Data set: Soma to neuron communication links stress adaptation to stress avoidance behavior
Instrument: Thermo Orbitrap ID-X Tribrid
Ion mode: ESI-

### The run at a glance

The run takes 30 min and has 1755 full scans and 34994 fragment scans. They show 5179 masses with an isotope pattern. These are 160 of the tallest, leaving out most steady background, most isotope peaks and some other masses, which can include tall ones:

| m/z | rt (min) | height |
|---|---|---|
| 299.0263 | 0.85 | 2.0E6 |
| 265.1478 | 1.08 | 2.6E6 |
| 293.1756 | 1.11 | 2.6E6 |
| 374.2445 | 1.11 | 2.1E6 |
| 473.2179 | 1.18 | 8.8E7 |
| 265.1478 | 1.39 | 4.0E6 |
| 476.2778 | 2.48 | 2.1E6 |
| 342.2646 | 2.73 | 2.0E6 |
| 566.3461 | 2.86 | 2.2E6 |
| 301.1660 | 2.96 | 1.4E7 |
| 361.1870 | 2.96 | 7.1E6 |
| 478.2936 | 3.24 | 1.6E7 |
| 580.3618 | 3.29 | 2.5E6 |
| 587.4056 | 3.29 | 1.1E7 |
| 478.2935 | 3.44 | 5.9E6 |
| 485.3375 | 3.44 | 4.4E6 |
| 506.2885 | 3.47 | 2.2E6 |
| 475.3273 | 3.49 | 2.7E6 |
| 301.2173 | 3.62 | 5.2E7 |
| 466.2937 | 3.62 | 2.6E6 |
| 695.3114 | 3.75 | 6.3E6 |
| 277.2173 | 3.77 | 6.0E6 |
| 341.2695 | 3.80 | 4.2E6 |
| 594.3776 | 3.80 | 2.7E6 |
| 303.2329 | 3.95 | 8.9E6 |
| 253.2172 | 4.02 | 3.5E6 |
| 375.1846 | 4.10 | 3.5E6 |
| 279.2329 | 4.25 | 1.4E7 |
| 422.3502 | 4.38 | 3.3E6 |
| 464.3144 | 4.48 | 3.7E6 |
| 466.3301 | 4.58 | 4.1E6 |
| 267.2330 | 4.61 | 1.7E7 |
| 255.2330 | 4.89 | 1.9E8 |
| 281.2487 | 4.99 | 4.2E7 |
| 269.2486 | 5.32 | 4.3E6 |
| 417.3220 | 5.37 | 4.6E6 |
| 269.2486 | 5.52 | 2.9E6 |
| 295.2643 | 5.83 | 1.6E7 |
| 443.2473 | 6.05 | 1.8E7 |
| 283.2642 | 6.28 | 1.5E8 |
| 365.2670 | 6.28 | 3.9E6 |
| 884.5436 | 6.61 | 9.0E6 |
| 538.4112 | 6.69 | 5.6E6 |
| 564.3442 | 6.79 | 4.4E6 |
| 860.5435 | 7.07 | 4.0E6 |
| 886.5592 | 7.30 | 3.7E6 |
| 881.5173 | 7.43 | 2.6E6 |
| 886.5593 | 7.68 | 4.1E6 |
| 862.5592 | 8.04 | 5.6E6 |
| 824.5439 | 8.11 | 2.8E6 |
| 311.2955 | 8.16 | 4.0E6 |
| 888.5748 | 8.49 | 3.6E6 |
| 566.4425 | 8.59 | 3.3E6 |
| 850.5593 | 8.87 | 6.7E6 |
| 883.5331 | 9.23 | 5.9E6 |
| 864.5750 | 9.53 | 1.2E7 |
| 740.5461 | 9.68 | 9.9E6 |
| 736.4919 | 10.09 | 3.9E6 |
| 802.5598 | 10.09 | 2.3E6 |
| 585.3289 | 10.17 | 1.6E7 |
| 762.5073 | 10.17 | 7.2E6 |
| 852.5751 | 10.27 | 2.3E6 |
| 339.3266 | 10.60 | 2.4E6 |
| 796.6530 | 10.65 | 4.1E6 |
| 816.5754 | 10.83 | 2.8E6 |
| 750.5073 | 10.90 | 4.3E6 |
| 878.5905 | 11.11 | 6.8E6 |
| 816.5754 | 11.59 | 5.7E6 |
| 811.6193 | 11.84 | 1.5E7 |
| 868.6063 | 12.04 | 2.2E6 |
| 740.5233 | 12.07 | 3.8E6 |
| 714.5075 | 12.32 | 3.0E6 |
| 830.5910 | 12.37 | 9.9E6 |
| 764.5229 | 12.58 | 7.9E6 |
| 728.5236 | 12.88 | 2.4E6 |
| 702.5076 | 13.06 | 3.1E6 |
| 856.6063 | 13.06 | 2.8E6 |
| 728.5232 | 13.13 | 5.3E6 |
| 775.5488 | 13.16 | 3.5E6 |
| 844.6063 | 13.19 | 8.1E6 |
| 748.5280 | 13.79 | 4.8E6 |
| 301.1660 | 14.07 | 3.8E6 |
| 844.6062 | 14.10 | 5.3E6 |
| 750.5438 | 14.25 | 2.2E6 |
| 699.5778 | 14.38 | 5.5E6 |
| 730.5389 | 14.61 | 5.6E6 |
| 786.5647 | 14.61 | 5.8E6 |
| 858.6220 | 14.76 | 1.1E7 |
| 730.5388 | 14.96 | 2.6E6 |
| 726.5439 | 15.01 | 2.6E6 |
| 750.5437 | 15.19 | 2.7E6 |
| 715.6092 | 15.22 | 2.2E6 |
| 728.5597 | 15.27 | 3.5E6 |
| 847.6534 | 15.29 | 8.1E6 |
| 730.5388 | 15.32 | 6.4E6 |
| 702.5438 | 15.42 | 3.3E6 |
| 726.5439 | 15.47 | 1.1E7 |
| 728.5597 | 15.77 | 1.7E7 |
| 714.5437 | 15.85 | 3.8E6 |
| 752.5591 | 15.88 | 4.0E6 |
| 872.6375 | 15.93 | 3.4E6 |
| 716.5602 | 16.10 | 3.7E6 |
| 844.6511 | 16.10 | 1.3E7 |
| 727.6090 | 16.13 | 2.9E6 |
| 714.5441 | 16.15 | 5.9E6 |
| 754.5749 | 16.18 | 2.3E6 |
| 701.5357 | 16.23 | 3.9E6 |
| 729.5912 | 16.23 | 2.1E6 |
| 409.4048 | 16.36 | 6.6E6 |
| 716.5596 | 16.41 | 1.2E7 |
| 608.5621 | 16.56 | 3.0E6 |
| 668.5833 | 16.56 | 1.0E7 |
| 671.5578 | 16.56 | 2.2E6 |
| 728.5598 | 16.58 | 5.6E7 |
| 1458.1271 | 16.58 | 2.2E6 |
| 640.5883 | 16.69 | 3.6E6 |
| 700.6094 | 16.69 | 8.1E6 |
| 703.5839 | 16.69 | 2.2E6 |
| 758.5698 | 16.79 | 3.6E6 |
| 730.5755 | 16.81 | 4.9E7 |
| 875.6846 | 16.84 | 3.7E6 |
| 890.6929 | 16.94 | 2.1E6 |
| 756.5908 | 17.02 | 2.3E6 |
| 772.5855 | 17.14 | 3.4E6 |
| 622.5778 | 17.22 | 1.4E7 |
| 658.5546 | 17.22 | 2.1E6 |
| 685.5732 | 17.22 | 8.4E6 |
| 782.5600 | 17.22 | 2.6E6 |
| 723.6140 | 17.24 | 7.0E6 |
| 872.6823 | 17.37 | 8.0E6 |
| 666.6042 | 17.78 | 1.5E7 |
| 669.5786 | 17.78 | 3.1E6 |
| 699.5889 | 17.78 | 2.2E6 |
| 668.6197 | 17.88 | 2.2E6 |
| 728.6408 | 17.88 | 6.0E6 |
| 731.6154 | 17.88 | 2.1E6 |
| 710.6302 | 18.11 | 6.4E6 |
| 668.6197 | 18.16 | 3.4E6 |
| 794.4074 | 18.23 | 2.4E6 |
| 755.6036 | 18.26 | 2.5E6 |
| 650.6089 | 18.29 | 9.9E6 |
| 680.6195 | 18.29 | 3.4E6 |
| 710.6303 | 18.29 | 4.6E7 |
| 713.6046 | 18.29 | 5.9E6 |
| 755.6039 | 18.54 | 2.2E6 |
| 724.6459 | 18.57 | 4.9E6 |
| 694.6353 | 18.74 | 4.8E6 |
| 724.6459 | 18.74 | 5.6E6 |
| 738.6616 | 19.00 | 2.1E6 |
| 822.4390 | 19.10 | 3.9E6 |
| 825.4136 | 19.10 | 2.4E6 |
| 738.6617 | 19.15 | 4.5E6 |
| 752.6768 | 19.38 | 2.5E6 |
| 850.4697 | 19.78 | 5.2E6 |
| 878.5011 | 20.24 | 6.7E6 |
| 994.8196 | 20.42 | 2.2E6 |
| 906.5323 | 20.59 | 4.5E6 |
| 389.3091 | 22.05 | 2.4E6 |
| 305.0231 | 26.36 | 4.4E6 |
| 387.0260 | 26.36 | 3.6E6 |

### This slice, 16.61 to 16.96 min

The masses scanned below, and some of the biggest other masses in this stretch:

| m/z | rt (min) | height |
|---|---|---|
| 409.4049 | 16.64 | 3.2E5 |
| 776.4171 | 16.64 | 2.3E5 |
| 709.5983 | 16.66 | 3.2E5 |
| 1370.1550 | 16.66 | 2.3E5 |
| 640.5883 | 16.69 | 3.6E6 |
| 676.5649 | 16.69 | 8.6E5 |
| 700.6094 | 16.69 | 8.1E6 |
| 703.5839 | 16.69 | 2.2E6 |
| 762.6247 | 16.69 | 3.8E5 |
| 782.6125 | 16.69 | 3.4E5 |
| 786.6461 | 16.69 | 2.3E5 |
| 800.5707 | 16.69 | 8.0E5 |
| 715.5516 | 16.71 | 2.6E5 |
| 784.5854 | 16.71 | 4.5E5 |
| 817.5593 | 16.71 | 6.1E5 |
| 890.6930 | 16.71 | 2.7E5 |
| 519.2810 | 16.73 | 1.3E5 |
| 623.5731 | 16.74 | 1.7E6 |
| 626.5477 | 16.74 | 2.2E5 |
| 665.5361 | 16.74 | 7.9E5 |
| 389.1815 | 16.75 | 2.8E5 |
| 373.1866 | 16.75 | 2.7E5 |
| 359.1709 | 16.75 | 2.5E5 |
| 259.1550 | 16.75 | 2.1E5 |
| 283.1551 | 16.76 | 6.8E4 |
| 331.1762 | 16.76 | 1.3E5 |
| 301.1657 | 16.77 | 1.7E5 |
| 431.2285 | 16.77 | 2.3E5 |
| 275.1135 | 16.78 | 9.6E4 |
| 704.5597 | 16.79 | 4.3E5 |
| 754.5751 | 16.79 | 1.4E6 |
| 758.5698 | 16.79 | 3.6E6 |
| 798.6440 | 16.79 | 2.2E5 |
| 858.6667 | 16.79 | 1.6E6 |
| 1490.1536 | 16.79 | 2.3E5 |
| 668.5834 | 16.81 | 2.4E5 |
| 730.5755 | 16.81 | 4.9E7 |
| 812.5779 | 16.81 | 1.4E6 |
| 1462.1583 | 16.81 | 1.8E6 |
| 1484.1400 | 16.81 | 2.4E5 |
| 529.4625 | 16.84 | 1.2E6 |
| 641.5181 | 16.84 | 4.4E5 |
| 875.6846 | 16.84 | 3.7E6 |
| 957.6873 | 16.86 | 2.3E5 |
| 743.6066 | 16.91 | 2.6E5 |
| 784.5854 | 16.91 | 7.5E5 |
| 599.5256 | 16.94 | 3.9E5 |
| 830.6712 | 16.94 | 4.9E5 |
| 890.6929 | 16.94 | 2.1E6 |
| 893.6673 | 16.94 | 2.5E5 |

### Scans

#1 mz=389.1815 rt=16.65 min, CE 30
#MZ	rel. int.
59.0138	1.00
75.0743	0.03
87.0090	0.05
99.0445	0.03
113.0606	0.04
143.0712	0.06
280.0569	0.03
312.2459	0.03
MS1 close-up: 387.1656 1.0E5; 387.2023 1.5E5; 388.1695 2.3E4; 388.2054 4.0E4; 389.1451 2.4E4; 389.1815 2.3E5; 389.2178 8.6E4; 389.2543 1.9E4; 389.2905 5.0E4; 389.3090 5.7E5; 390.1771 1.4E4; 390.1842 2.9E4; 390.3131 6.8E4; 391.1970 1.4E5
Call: Ion formula C18H29O9-; adduct and structure open. Estimated probability 0.98.
Annotated peaks: 143.0712 C7H11O3- | 113.0606 C6H9O2- | 87.0090 C3H3O3- | 59.0138 C2H3O2-

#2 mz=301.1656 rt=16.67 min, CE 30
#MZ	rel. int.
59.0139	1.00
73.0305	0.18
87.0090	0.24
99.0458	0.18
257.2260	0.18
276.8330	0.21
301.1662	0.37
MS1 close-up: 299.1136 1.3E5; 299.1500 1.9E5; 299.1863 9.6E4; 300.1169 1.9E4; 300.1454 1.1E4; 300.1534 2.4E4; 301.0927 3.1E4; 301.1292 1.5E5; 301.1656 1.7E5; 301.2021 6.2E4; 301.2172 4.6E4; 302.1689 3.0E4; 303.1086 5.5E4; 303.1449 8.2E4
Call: Ion formula C15H25O6-; adduct and structure open. Estimated probability 0.99.
Annotated peaks: 301.1662 precursor | 99.0458 C5H7O2- | 87.0090 C3H3O3- | 73.0305 C3H5O2- | 59.0139 C2H3O2-

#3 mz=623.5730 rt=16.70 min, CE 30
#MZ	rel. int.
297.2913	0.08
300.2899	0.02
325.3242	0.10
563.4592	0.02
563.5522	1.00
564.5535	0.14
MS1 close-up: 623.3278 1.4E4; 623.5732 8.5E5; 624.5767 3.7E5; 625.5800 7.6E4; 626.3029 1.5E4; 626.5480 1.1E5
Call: Likely formula C36H72N2O2 ([M+CH3COO]-, ion C38H75N2O4-). Estimated probability 0.97.
Annotated peaks: 563.5522 C36H71N2O2- (C2H4O2 lost) | 297.2913 C18H37N2O-
Structure candidates for C36H72N2O2 [M+CH3COO]-, most likely first: N-[2-(hexadecanoylamino)ethyl]octadecanamide, CCCCCCCCCCCCCCCCCC(=O)NCCNC(=O)CCCCCCCCCCCCCCC: 0.12 | other: 0.88

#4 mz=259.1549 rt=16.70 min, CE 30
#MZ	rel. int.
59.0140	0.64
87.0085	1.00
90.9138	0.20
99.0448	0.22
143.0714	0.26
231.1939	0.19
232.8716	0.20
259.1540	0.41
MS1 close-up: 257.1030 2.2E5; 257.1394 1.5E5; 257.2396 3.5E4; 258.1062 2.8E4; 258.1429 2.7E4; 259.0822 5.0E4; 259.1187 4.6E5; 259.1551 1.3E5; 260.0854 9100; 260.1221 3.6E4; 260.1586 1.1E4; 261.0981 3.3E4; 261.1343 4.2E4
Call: Ion formula C13H23O5-; adduct and structure open. Estimated probability 1.00.
Annotated peaks: 259.1540 precursor | 143.0714 C7H11O3- (C6H12O2 lost) | 99.0448 C5H7O2- (C8H16O3 lost) | 87.0085 C3H3O3- (C10H20O2 lost) | 59.0140 C2H3O2-

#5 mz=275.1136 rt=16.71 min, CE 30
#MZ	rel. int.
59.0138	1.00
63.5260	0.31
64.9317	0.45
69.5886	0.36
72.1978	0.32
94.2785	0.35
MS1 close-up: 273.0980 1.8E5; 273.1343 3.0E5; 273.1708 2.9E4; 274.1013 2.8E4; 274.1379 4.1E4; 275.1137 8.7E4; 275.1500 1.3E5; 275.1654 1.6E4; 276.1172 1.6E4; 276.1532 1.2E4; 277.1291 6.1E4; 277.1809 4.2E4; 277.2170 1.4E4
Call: Tentative composition C12H19O7-. A better scan would help confirm this. The spectrum may be mixed.

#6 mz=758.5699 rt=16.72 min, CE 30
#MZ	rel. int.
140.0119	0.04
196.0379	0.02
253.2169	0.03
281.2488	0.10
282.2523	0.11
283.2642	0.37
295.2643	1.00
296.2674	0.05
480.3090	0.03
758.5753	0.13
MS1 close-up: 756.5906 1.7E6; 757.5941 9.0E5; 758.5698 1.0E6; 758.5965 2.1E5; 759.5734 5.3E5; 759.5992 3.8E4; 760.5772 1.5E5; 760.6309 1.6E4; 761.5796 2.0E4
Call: [M-H]- of PE 18:0_19:1, C42H82NO8P (rule-based lipid annotation). Chain lengths come from the fragments; sn-positions and double-bond positions are open.
Annotated peaks: 758.5753 precursor | 295.2643 C19H35O2- | 283.2642 C18H35O2- | 281.2488 C18H33O2-

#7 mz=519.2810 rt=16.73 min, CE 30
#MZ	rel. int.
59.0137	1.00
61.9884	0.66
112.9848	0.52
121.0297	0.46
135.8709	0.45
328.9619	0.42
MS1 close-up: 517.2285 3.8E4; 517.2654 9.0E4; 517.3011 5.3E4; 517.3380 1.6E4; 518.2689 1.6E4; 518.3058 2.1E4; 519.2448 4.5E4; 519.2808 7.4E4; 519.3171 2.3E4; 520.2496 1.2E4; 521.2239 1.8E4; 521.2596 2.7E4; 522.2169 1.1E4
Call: Tentative composition C25H43O11-. A better scan would help confirm this. Much of the strong signal is not assigned to this ion.

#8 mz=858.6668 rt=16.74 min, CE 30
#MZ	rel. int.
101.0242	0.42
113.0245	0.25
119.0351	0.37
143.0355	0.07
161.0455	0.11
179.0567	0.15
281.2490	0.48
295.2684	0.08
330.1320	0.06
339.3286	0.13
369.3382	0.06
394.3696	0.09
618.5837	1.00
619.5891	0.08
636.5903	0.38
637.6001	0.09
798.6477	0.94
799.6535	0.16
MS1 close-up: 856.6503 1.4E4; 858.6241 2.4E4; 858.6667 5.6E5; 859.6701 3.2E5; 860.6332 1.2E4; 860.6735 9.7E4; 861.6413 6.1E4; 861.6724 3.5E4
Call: Likely formula C46H89NO9 ([M+CH3COO]-, ion C48H92NO11-). Estimated probability 0.99. Likely class: Fatty Acyls.
Annotated peaks: 798.6477 C46H88NO9- (C2H4O2 lost) | 618.5837 C40H76NO3- | 394.3696 C25H48NO2- | 369.3382 C23H45O3- | 281.2490 C18H33O2- | 179.0567 C6H11O6- | 161.0455 C6H9O5- | 143.0355 C6H7O4- | 119.0351 C4H7O4- | 113.0245 C5H5O3- | 101.0242 C4H5O3-

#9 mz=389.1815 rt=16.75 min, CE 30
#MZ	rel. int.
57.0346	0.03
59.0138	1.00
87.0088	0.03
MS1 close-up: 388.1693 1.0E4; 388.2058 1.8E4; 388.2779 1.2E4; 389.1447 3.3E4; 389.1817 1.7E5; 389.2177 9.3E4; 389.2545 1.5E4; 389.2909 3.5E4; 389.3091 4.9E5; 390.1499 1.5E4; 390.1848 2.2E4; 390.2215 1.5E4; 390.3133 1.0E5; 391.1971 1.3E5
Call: Ion formula C18H29O9-; adduct and structure open. Estimated probability 0.99.
Annotated peaks: 59.0138 C2H3O2-

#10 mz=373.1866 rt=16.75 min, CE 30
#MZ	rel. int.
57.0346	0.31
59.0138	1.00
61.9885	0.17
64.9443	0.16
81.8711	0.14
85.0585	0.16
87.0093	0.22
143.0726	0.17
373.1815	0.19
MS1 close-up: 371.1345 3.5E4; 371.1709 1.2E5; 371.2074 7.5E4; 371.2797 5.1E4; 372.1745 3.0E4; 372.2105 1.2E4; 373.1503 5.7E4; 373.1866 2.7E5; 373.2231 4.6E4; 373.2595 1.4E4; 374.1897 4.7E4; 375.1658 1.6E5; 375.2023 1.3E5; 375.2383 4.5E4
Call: Ion formula C18H29O8-; adduct and structure open. Estimated probability 0.97.
Annotated peaks: 87.0093 C3H3O3- | 59.0138 C2H3O2- | 57.0346 C3H5O-

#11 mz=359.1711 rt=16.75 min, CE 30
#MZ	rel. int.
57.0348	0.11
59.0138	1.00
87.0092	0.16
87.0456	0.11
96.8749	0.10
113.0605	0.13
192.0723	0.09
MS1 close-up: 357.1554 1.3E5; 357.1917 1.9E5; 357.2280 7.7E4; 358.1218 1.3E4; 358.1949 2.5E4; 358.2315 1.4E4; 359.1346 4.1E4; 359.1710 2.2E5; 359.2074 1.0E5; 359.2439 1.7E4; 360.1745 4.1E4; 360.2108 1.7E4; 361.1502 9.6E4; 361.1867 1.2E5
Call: Ion formula C17H27O8-; adduct and structure open. Estimated probability 0.99.
Annotated peaks: 113.0605 C6H9O2- | 87.0456 C4H7O2- | 87.0092 C3H3O3- | 59.0138 C2H3O2- | 57.0348 C3H5O-

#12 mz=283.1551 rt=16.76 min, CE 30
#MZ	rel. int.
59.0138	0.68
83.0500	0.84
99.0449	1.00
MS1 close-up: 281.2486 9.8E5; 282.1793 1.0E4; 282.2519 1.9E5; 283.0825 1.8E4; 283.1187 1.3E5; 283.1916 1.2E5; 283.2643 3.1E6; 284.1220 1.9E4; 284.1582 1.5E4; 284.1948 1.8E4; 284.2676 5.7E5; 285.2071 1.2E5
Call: Ion formula C15H23O5-; adduct and structure open. Estimated probability 0.99.
Annotated peaks: 99.0449 C5H7O2- (C10H16O3 lost) | 83.0500 C5H7O- | 59.0138 C2H3O2-

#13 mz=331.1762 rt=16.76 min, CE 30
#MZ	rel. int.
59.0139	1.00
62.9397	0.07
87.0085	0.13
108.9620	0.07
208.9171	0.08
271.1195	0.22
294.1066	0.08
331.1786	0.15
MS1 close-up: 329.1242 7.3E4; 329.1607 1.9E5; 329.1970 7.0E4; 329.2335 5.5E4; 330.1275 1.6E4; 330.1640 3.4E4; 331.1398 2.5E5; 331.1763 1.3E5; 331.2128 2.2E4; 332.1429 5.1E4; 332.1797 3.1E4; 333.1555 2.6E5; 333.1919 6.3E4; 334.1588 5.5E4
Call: Ion formula C16H27O7-; adduct and structure open. Estimated probability 0.98.
Annotated peaks: 331.1786 precursor | 271.1195 C13H19O6- (C3H8O lost) | 87.0085 C3H3O3- | 59.0139 C2H3O2-

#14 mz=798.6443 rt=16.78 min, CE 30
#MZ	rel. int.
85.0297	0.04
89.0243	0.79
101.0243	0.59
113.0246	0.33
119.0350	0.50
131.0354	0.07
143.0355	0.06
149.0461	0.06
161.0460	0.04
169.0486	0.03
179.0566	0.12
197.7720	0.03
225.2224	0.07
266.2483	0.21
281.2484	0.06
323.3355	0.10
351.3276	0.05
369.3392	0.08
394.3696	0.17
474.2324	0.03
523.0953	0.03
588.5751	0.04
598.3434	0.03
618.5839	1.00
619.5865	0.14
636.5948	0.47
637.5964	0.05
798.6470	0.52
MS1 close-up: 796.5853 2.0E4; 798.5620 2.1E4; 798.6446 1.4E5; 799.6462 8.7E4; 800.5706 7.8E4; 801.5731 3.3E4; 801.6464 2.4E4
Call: Elutes with scan 8, and the two masses fit one molecule, C46H89NO9, as [M+CH3COO]- there and [M-H]- here. [M-H]- of HexCer 40:1;O3, C46H89NO9. Estimated probability 0.92.
Annotated peaks: 798.6470 precursor | 636.5948 C40H78NO4- (C6H10O5 lost) | 618.5839 C40H76NO3- (C6H12O6 lost) | 394.3696 C25H48NO2- | 351.3276 C23H43O2- | 281.2484 C18H33O2- | 266.2483 C17H32NO- | 225.2224 C15H29O- | 179.0566 C6H11O6- | 161.0460 C6H9O5- | 149.0461 C5H9O5- | 143.0355 C6H7O4- | 131.0354 C5H7O4- | 119.0350 C4H7O4- | 113.0246 C5H5O3- | 101.0243 C4H5O3- | 89.0243 C3H5O3- | 85.0297 C4H5O2-

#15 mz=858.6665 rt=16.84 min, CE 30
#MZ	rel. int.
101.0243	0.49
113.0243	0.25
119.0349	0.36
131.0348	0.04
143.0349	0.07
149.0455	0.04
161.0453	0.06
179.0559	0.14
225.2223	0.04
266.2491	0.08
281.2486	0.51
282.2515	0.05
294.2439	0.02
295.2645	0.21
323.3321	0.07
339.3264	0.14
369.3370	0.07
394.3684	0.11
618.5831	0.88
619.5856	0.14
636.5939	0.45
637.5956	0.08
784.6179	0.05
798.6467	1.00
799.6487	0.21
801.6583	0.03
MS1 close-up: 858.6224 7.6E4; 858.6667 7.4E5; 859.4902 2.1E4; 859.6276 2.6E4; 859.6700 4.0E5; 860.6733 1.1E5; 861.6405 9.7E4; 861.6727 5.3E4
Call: Likely formula C46H89NO9 ([M+CH3COO]-, ion C48H92NO11-). Estimated probability 0.99. Likely class: Fatty Acyls.
Annotated peaks: 798.6467 C46H88NO9- (C2H4O2 lost) | 636.5939 C40H78NO4- | 618.5831 C40H76NO3- | 394.3684 C25H48NO2- | 369.3370 C23H45O3- | 339.3264 C22H43O2- | 323.3321 C22H43O- | 295.2645 C19H35O2- | 281.2486 C18H33O2- | 266.2491 C17H32NO- | 179.0559 C6H11O6- | 161.0453 C6H9O5- | 149.0455 C5H9O5- | 143.0349 C6H7O4- | 131.0348 C5H7O4- | 119.0349 C4H7O4- | 113.0243 C5H5O3- | 101.0243 C4H5O3-

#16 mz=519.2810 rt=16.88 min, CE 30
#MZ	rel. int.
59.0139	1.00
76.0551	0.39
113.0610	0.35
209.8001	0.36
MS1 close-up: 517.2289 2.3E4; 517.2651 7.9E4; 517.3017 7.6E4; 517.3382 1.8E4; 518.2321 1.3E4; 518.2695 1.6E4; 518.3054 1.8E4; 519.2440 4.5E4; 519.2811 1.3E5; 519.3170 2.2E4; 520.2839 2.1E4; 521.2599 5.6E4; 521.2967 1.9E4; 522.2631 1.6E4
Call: Tentative composition C25H43O11-. A better scan would help confirm this. Estimated probability 0.88.
Annotated peaks: 113.0610 C6H9O2- | 59.0139 C2H3O2-

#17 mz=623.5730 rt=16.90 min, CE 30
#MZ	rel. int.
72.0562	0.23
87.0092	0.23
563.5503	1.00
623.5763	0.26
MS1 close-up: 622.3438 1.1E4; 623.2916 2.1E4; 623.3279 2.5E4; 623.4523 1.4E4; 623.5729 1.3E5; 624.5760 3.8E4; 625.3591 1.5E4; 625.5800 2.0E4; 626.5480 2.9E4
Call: Tentative composition C38H75N2O4-. A better scan would help confirm this.

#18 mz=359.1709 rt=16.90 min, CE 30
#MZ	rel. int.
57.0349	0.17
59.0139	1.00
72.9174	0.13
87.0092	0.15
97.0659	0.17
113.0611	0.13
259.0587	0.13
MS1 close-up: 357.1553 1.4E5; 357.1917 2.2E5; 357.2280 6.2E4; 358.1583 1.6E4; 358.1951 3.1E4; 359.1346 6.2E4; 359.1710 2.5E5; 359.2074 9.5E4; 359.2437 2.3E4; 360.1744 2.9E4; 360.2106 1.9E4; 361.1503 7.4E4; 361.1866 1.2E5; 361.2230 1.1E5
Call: Ion formula C17H27O8-; adduct and structure open. Estimated probability 0.99.
Annotated peaks: 113.0611 C6H9O2- | 97.0659 C6H9O- | 87.0092 C3H3O3- | 59.0139 C2H3O2- | 57.0349 C3H5O-

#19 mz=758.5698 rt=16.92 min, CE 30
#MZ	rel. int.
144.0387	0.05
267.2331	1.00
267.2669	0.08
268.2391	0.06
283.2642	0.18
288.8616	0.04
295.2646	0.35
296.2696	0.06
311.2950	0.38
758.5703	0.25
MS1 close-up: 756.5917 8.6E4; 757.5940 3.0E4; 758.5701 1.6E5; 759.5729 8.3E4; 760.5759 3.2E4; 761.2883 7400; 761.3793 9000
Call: Likely formula C42H82NO8P ([M-H]-, ion C42H81NO8P-). Estimated probability 0.98. Likely class: Glycerophospholipids.
Annotated peaks: 758.5703 precursor | 311.2950 C20H39O2- | 295.2646 C19H35O2- | 283.2642 C18H35O2- | 267.2331 C17H31O2-

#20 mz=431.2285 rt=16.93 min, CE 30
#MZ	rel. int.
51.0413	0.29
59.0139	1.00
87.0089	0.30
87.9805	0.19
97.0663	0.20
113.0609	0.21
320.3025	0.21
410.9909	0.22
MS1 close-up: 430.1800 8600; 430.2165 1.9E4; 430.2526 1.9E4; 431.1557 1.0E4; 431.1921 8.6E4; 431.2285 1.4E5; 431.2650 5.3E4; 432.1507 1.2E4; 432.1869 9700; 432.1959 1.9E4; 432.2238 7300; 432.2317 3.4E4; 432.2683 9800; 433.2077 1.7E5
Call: Ion formula C21H35O9-; adduct and structure open. A better scan would help confirm this. Estimated probability 0.93. The spectrum may be mixed.
Annotated peaks: 113.0609 C6H9O2- | 97.0663 C6H9O- | 87.0089 C3H3O3- | 59.0139 C2H3O2-

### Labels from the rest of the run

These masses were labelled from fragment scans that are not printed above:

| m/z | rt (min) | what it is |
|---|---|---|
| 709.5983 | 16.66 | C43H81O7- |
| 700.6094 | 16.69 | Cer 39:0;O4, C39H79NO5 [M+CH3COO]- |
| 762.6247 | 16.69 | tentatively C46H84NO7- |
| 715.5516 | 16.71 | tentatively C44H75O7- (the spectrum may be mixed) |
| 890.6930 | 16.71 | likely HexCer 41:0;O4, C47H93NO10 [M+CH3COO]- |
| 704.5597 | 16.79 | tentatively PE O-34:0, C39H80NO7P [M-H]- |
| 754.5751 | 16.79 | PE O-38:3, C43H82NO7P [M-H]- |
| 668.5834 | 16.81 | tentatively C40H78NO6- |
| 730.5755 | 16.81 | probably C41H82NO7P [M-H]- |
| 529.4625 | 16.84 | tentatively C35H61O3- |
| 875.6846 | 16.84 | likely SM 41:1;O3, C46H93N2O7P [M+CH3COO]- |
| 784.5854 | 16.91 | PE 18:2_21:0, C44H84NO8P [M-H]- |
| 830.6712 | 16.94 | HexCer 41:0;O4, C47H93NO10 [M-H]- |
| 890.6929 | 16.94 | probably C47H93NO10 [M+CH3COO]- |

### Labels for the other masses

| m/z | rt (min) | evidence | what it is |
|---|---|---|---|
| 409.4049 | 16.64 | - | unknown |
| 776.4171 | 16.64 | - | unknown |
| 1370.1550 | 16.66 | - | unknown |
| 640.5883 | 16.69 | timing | probably [M-H]- of the molecule that gives 700.6094 (Cer 39:0;O4) |
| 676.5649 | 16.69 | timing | probably [M+Cl]- of the molecule that gives 700.6094 (Cer 39:0;O4) |
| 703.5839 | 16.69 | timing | probably [M+NO3]- of the molecule that gives 700.6094 (Cer 39:0;O4) |
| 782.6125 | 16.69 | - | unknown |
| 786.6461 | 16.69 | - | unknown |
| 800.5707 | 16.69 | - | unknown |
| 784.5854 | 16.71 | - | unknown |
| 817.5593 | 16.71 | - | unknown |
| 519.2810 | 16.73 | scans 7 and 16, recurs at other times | tentatively C25H43O11- (the spectrum may be mixed) (perhaps background, or a peak's tail) |
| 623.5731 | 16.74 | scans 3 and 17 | probably C36H72N2O2 [M+CH3COO]- |
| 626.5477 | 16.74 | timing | probably [M+NO3]- of the molecule that gives 623.5731 (C36H72N2O2) |
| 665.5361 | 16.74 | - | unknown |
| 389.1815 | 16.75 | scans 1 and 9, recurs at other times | C18H29O9- (perhaps background, or a peak's tail) |
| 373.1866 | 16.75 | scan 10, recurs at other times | C18H29O8- (perhaps background, or a peak's tail) |
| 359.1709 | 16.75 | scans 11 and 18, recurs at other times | C17H27O8- (perhaps background, or a peak's tail) |
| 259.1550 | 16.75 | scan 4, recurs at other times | C13H23O5- (perhaps background, or a peak's tail) |
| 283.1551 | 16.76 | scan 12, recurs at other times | C15H23O5- (perhaps background, or a peak's tail) |
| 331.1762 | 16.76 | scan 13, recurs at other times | C16H27O7- (perhaps background, or a peak's tail) |
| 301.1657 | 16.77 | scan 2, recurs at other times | C15H25O6- (perhaps background, or a peak's tail) |
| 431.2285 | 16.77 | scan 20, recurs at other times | probably C21H35O9- (the spectrum may be mixed) (perhaps background, or a peak's tail) |
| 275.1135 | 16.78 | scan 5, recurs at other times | tentatively C12H19O7- (the spectrum may be mixed) (perhaps background, or a peak's tail) |
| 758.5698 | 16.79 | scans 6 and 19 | PE 18:0_19:1, C42H82NO8P [M-H]- |
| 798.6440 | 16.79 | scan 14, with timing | probably [M-H]- of the molecule that gives 858.6667 (C46H89NO9) |
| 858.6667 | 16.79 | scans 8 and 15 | probably C46H89NO9 [M+CH3COO]- |
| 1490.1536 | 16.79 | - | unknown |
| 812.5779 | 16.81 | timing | probably [M-H+CH3COONa]- of the molecule that gives 730.5755 (C41H82NO7P) |
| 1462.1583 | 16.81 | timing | probably [2M-H]- of the molecule that gives 730.5755 (C41H82NO7P) |
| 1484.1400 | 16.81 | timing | probably [2M+Na-2H]- of the molecule that gives 730.5755 (C41H82NO7P) |
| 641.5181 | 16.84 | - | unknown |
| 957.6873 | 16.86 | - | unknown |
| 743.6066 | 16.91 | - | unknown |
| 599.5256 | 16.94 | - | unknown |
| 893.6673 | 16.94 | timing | probably [M+NO3]- of the molecule that gives 830.6712 (HexCer 41:0;O4) |

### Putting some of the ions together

- At 16.69 min, 4 masses probably come from one molecule, Cer 39:0;O4 (C39H79NO5): 700.6094 [M+CH3COO]-, 640.5883 [M-H]-, 676.5649 [M+Cl]- and 703.5839 [M+NO3]-.
- At 16.74 min, 2 masses probably come from one molecule, C36H72N2O2: 623.5731 [M+CH3COO]- and 626.5477 [M+NO3]-.
- At 16.79 min, 2 masses probably come from one molecule, C46H89NO9: 858.6667 [M+CH3COO]- and 798.6440 [M-H]-.
- At 16.81 min, 4 masses probably come from one molecule, C41H82NO7P: 730.5755 [M-H]-, 812.5779 [M-H+CH3COONa]-, 1462.1583 [2M-H]- and 1484.1400 [2M+Na-2H]-.
- At 16.94 min, 2 masses probably come from one molecule, HexCer 41:0;O4 (C47H93NO10): 830.6712 [M-H]- and 893.6673 [M+NO3]-.